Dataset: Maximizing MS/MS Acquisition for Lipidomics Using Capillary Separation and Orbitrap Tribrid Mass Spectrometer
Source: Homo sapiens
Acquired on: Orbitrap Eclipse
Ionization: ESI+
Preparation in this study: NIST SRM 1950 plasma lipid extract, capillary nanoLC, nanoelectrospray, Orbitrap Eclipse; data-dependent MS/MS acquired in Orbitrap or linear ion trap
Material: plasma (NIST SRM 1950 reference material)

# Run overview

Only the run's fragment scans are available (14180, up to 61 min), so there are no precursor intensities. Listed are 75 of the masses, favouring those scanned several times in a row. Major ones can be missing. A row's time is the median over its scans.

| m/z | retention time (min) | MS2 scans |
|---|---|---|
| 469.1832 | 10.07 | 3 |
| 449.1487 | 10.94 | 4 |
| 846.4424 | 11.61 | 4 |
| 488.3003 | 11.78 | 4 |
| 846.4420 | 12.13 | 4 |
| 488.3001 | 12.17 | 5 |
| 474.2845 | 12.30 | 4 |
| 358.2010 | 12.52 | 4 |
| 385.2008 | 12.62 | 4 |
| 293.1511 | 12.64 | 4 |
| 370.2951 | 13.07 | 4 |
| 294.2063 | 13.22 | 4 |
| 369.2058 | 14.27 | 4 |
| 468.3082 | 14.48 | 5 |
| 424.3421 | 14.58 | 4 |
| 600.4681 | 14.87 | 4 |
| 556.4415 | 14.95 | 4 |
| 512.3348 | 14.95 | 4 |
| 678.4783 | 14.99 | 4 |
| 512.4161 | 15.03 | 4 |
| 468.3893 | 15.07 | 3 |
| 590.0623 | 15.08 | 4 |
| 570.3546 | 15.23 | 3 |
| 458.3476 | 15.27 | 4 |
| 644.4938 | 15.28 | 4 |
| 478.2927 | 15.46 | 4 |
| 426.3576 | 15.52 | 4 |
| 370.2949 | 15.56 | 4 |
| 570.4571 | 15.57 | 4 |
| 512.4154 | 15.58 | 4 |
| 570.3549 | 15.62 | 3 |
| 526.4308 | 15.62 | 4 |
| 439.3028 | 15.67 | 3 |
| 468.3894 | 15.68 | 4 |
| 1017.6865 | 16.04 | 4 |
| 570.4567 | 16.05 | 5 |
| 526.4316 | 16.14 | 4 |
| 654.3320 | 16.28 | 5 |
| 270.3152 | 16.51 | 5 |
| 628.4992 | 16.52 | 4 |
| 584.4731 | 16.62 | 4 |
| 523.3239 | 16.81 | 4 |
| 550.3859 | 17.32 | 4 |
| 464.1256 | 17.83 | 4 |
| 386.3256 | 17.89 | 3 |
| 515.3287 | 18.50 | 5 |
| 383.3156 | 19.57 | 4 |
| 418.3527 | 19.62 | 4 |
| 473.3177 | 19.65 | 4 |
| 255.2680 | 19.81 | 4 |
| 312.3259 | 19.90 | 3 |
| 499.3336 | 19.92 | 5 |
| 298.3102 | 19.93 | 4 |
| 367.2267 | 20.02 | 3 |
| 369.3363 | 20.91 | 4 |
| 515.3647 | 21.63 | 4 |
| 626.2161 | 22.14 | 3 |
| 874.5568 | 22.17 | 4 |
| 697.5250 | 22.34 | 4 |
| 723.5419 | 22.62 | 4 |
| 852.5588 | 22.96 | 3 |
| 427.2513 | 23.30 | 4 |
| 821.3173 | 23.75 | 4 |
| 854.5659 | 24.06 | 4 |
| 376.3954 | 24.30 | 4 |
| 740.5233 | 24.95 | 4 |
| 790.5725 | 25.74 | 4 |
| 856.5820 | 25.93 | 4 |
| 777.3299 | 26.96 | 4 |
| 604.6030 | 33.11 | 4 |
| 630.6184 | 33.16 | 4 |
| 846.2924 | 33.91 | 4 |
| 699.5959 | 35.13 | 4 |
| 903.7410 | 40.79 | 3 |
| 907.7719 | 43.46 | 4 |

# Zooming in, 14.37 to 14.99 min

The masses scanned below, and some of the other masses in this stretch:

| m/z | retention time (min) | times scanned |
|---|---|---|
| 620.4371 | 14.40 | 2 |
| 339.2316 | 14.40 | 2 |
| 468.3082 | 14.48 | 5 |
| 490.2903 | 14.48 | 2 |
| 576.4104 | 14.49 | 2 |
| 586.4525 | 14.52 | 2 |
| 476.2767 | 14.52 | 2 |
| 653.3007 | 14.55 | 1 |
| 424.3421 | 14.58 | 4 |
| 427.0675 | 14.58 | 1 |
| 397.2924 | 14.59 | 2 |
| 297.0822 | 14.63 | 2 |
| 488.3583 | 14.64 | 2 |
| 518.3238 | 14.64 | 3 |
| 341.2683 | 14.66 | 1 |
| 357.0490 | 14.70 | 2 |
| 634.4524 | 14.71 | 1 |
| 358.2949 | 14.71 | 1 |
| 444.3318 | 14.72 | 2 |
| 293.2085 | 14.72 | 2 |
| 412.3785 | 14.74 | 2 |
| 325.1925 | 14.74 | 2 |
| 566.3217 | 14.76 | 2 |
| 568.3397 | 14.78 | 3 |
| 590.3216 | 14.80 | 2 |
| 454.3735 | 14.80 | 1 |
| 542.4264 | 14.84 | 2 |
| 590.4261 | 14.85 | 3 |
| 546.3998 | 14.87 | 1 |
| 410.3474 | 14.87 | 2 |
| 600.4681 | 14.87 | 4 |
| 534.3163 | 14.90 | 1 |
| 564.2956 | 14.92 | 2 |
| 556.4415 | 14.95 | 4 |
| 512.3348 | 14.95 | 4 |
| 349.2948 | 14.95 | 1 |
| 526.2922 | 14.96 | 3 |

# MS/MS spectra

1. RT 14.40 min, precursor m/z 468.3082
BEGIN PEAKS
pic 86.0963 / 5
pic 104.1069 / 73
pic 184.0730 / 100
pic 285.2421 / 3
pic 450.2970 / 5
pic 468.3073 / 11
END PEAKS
lysophosphatidylcholine; LPC 14:0; C22H46NO7P; [M+H]+.
Fragment ions: m/z 468.3073 C22H47NO7P+ (precursor); m/z 450.2970 C22H45NO6P+ (loss of H2O); m/z 184.0730 C5H15NO4P+; m/z 104.1069 C5H14NO+; m/z 86.0963 C5H12N+

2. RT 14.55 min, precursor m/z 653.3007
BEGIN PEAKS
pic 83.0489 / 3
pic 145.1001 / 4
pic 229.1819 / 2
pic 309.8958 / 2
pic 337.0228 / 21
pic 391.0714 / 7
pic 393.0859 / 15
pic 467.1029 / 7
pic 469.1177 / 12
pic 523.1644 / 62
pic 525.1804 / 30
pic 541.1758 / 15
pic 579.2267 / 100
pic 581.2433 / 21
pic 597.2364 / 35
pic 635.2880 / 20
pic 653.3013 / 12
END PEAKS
Precursor ion composition C29H49O16+; no structure assigned.
Fragment ions: m/z 653.3013 C29H49O16+ (precursor); m/z 635.2880 C29H47O15+ (loss of H2O); m/z 597.2364 C25H41O16+ (loss of C4H8); m/z 581.2433 C25H41O15+ (loss of C4H8O); m/z 579.2267 C25H39O15+ (loss of C4H10O); m/z 541.1758 C21H33O16+ (loss of C8H16); m/z 525.1804 C21H33O15+ (loss of C8H16O); m/z 523.1644 C21H31O15+ (loss of C8H18O); m/z 469.1177 C17H25O15+ (loss of C12H24O); m/z 467.1029 C17H23O15+ (loss of C12H26O); m/z 393.0859 C11H21O15+; m/z 391.0714 C11H19O15+; m/z 145.1001 C11H13+

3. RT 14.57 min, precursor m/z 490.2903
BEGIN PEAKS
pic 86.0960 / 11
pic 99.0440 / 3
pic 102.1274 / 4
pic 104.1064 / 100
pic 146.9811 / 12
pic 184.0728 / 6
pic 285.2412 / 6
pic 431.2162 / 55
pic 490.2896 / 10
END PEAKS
Elutes with scan 1, and the two masses fit one molecule, C22H46NO7P, as [M+H]+ there and [M+Na]+ here. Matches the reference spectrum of LPC 14:0: C22H46NO7P, ion [M+Na]+.
Fragment ions: m/z 490.2896 C22H46NNaO7P+ (precursor); m/z 431.2162 C19H37NaO7P+ (loss of C3H9N); m/z 285.2412 C17H33O3+; m/z 146.9811 C2H5NaO4P+; m/z 104.1064 C5H14NO+; m/z 86.0960 C5H12N+

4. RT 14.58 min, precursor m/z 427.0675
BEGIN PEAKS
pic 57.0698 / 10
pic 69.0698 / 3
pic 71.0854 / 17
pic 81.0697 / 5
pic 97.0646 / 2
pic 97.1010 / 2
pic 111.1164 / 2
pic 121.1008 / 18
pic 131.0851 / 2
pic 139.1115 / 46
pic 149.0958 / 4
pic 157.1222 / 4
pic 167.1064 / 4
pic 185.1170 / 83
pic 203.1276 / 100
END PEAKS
By mass alone: 139.1115 C9H15O+, 121.1008 C9H13+, 81.0697 C6H9+, 71.0854 C5H11+, 57.0698 C4H9+. No confident formula. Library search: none.

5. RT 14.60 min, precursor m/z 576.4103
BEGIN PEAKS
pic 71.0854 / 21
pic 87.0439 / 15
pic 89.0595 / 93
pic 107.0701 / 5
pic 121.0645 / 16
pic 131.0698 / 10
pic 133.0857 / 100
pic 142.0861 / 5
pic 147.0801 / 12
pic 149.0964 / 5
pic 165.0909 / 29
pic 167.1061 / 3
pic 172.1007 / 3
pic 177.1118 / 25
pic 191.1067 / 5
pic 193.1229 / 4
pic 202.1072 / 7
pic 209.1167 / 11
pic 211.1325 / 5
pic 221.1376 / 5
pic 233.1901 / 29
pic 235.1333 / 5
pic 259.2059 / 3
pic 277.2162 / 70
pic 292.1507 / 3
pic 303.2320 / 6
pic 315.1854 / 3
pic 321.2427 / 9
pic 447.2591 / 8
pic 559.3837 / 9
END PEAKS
Composition C30H58NO9+; not identified further. Confidence 1.00.
Fragment ions: m/z 559.3837 C30H55O9+ (loss of NH3); m/z 447.2591 C22H39O9+ (loss of C8H19N); m/z 303.2320 C20H31O2+; m/z 277.2162 C18H29O2+; m/z 233.1901 C16H25O+; m/z 221.1376 C10H21O5+; m/z 211.1325 C12H19O3+; m/z 209.1167 C12H17O3+; m/z 202.1072 C9H16NO4+; m/z 191.1067 C12H15O2+; m/z 177.1118 C8H17O4+; m/z 165.0909 C10H13O2+; m/z 149.0964 C10H13O+; m/z 147.0801 C10H11O+; m/z 133.0857 C6H13O3+; m/z 131.0698 C6H11O3+; m/z 121.0645 C8H9O+; m/z 107.0701 C4H11O3+; m/z 89.0595 C4H9O2+; m/z 87.0439 C4H7O2+; m/z 71.0854 C5H11+

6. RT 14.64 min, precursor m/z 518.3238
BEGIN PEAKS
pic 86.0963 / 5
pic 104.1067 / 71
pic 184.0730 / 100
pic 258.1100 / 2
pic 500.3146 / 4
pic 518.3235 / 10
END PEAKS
lysophosphatidylcholine; LPC 18:3; C26H48NO7P; [M+H]+.
Fragment ions: m/z 518.3235 C26H49NO7P+ (precursor); m/z 184.0730 C5H15NO4P+; m/z 104.1067 C5H14NO+; m/z 86.0963 C5H12N+

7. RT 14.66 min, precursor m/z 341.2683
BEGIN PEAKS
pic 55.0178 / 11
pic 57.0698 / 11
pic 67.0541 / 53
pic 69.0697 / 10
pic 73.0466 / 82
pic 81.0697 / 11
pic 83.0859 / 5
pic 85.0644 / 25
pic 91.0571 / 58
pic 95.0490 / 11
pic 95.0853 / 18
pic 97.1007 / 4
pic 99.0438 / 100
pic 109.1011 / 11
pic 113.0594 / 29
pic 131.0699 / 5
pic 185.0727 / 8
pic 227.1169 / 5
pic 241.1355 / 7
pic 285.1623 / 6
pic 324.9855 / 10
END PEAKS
C20H37O4+; most likely C20H36O4 as [M+H]+. No structure assigned. Confidence 0.91.
Fragment ions: m/z 131.0699 C6H11O3+; m/z 113.0594 C6H9O2+; m/z 109.1011 C8H13+; m/z 99.0438 C5H7O2+; m/z 97.1007 C7H13+; m/z 95.0853 C7H11+; m/z 95.0490 C6H7O+; m/z 85.0644 C5H9O+; m/z 83.0859 C6H11+; m/z 81.0697 C6H9+; m/z 69.0697 C5H9+; m/z 67.0541 C5H7+; m/z 57.0698 C4H9+; m/z 55.0178 C3H3O+

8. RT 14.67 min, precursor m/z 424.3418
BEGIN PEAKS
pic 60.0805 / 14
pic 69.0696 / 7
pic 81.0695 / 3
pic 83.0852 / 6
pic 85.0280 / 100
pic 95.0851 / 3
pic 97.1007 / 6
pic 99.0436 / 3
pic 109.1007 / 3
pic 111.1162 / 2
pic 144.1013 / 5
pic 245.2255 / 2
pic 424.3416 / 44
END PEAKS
Composition C25H46NO4+; not identified further. Confidence 1.00.
Fragment ions: m/z 424.3416 C25H46NO4+ (precursor); m/z 144.1013 C7H14NO2+; m/z 97.1007 C7H13+; m/z 85.0280 C4H5O2+; m/z 83.0852 C6H11+; m/z 69.0696 C5H9+; m/z 60.0805 C3H10N+

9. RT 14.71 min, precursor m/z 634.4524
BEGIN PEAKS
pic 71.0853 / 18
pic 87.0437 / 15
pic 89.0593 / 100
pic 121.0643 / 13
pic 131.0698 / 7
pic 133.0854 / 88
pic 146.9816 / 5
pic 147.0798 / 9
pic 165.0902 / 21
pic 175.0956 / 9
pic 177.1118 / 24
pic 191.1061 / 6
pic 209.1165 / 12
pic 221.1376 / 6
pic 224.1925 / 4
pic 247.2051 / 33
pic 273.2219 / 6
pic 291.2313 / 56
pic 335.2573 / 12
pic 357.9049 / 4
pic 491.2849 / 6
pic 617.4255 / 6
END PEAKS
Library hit: Nonoxynol-9; C33H60O10; [M+NH4]+; CCCCCCCCCc1ccc(OCCOCCOCCOCCOCCOCCOCCOCCOCCO)cc1.
Fragment ions: m/z 617.4255 C33H61O10+ (loss of NH3); m/z 491.2849 C24H43O10+ (*c1ccc(OCCOCCOCCOCCOCCOCCOCCOCCOCCO)cc1); m/z 335.2573 C21H35O3+ (*CCOCCOCCOc1ccc(CCCCCCCCC)cc1); m/z 291.2313 C19H31O2+ (*CCOCCOc1ccc(CCCCCCCCC)cc1); m/z 247.2051 C17H27O+ (*CCOc1ccc(CCCCCCCCC)cc1); m/z 221.1376 C10H21O5+ (*CCOCCOCCOCCOCCO); m/z 209.1165 C12H17O3+; m/z 191.1061 C12H15O2+; m/z 177.1118 C8H17O4+ (*CCOCCOCCOCCO); m/z 175.0956 C8H15O4+; m/z 165.0902 C10H13O2+; m/z 147.0798 C10H11O+; m/z 133.0854 C6H13O3+ (*CCOCCOCCO); m/z 131.0698 C6H11O3+; m/z 121.0643 C8H9O+; m/z 89.0593 C4H9O2+ (*CCOCCO); m/z 87.0437 C4H7O2+; m/z 71.0853 C5H11+ (*CCCCC)

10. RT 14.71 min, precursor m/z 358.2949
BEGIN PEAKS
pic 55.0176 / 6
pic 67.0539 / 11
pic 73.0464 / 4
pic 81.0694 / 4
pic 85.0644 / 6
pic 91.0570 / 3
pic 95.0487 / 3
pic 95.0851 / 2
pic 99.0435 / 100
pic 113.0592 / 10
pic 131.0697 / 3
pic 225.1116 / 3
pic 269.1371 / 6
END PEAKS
Elutes with scan 7, and the two masses fit one molecule, C20H36O4, as [M+H]+ there and [M+NH4]+ here. So this ion is probably C20H40NO4+.
Fragment ions: m/z 113.0592 C6H9O2+; m/z 99.0435 C5H7O2+; m/z 85.0644 C5H9O+; m/z 67.0539 C5H7+; m/z 55.0176 C3H3O+

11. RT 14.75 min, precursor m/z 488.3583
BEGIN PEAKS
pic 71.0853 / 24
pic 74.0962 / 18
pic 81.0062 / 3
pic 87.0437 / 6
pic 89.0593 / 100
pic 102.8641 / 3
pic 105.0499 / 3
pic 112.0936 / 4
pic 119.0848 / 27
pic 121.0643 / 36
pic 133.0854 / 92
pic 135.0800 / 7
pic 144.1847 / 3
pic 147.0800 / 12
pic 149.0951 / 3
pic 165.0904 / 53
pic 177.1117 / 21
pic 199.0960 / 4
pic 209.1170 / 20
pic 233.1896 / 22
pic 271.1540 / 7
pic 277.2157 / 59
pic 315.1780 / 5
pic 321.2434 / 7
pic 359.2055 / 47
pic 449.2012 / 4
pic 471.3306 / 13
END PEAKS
Composition C26H50NO7+; not identified further. Confidence 1.00.
Fragment ions: m/z 471.3306 C26H47O7+ (loss of NH3); m/z 359.2055 C18H31O7+ (loss of C8H19N); m/z 271.1540 C14H23O5+; m/z 233.1896 C16H25O+; m/z 209.1170 C12H17O3+; m/z 165.0904 C10H13O2+; m/z 147.0800 C10H11O+; m/z 135.0800 C9H11O+; m/z 121.0643 C8H9O+; m/z 119.0848 C9H11+; m/z 87.0437 C4H7O2+; m/z 71.0853 C5H11+

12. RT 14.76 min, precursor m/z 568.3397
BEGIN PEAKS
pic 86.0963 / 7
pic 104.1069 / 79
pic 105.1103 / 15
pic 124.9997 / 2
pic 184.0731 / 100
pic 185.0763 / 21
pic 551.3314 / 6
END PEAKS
Level 3: LPC 22:6 | C30H50NO7P | [M+H]+.
Fragment ions: m/z 184.0731 C5H15NO4P+; m/z 104.1069 C5H14NO+; m/z 86.0963 C5H12N+

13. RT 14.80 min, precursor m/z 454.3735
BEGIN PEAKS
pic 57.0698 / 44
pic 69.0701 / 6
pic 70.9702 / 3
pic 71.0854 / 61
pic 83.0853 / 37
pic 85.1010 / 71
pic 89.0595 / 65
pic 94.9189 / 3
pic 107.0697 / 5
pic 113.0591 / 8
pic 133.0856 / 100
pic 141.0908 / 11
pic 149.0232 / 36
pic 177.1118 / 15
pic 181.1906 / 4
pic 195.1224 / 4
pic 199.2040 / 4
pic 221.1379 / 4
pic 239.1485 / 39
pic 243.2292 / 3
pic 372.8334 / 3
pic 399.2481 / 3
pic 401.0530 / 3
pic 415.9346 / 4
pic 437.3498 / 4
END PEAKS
C23H52NO7+; most likely C23H48O7 as [M+NH4]+. No structure assigned. Confidence 0.97. Class: Organooxygen compounds.
Fragment ions: m/z 239.1485 C10H23O6+; m/z 195.1224 C8H19O5+; m/z 177.1118 C8H17O4+; m/z 141.0908 C8H13O2+; m/z 133.0856 C6H13O3+; m/z 113.0591 C6H9O2+; m/z 107.0697 C4H11O3+; m/z 89.0595 C4H9O2+; m/z 85.1010 C6H13+; m/z 83.0853 C6H11+; m/z 71.0854 C5H11+; m/z 69.0701 C5H9+; m/z 57.0698 C4H9+
Candidates for C23H48O7 [M+NH4]+, with the chance of each: CCCCCCCCCCOCC(C)OCCOCCOCCOCCOCCO (in silico) 17%; other 83%

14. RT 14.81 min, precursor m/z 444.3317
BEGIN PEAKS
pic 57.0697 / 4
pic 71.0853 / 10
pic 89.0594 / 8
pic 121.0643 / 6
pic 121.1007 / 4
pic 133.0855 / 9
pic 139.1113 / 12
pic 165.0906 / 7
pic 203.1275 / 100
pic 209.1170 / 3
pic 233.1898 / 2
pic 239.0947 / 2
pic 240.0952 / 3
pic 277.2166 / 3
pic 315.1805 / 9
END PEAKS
C24H46NO6+; most likely C24H42O6 as [M+NH4]+. No structure assigned. Confidence 0.91.
Fragment ions: m/z 315.1805 C16H27O6+ (loss of C8H19N); m/z 203.1275 C10H19O4+; m/z 165.0906 C10H13O2+; m/z 139.1113 C9H15O+; m/z 121.0643 C8H9O+; m/z 71.0853 C5H11+; m/z 57.0697 C4H9+

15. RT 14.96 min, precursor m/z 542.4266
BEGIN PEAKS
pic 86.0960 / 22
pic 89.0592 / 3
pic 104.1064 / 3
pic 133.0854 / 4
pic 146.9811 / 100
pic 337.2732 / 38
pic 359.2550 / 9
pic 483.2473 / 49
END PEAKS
Best ion formula, uncertain: C27H60NO9+. This spectrum alone may not be enough to confirm it.

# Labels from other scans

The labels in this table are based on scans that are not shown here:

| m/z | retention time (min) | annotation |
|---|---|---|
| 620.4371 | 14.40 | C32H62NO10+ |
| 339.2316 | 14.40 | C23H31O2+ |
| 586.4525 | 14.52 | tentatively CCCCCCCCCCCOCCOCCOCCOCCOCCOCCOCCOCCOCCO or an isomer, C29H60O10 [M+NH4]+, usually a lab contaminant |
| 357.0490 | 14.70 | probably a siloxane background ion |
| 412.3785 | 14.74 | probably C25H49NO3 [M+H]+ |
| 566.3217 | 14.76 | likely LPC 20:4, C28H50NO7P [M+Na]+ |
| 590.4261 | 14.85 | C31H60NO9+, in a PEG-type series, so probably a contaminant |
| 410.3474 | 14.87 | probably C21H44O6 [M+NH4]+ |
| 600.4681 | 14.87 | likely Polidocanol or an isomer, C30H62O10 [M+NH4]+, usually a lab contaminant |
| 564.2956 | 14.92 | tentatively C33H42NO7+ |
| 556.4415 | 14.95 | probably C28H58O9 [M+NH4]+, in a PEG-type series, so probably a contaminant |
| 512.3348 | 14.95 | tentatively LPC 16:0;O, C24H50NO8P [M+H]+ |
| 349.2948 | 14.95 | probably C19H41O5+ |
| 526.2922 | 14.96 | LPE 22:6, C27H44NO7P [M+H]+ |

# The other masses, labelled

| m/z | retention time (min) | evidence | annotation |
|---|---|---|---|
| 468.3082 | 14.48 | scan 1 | LPC 14:0, C22H46NO7P [M+H]+ |
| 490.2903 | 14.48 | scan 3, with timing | probably [M+Na]+ of the molecule that gives 468.3082 (LPC 14:0) |
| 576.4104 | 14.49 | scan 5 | C30H58NO9+ |
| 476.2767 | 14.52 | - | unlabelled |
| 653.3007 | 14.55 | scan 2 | C29H49O16+ |
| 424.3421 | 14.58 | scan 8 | C25H46NO4+ |
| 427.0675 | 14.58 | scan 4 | unlabelled |
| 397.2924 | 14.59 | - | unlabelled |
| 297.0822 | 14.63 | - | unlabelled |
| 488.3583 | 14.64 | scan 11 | C26H50NO7+ |
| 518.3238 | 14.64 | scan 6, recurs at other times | LPC 18:3, C26H48NO7P [M+H]+ (perhaps background, or a peak's tail) |
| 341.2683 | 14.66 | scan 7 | probably C20H36O4 [M+H]+ |
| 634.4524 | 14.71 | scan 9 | putatively Nonoxynol-9, C33H60O10 [M+NH4]+, usually a lab contaminant |
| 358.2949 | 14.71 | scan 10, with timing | probably [M+NH4]+ of the molecule that gives 341.2683 (C20H36O4) |
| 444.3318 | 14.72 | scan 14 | probably C24H42O6 [M+NH4]+ |
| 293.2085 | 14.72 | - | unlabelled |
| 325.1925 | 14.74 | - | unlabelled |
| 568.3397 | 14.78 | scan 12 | LPC 22:6, C30H50NO7P [M+H]+ |
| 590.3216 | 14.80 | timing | probably [M+Na]+ of the molecule that gives 568.3397 (LPC 22:6) |
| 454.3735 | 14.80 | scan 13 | probably C23H48O7 [M+NH4]+ |
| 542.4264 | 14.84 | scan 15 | tentatively C27H60NO9+ |
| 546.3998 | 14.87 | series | probably a PEG-type polymer or detergent, in a series with steps of C2H4O |
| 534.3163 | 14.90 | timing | probably [M+Na]+ of the molecule that gives 512.3348 (tentatively LPC 16:0;O) |

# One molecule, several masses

- At 14.48 min, 2 masses probably come from one molecule, LPC 14:0 (C22H46NO7P): 468.3082 [M+H]+ and 490.2903 [M+Na]+.
- At 14.66 min, 2 masses probably come from one molecule, C20H36O4: 341.2683 [M+H]+ and 358.2949 [M+NH4]+.
- At 14.78 min, 2 masses probably come from one molecule, LPC 22:6 (C30H50NO7P): 568.3397 [M+H]+ and 590.3216 [M+Na]+.
- At 14.95 min, 2 masses probably come from one molecule, tentatively LPC 16:0;O (C24H50NO8P): 512.3348 [M+H]+ and 534.3163 [M+Na]+.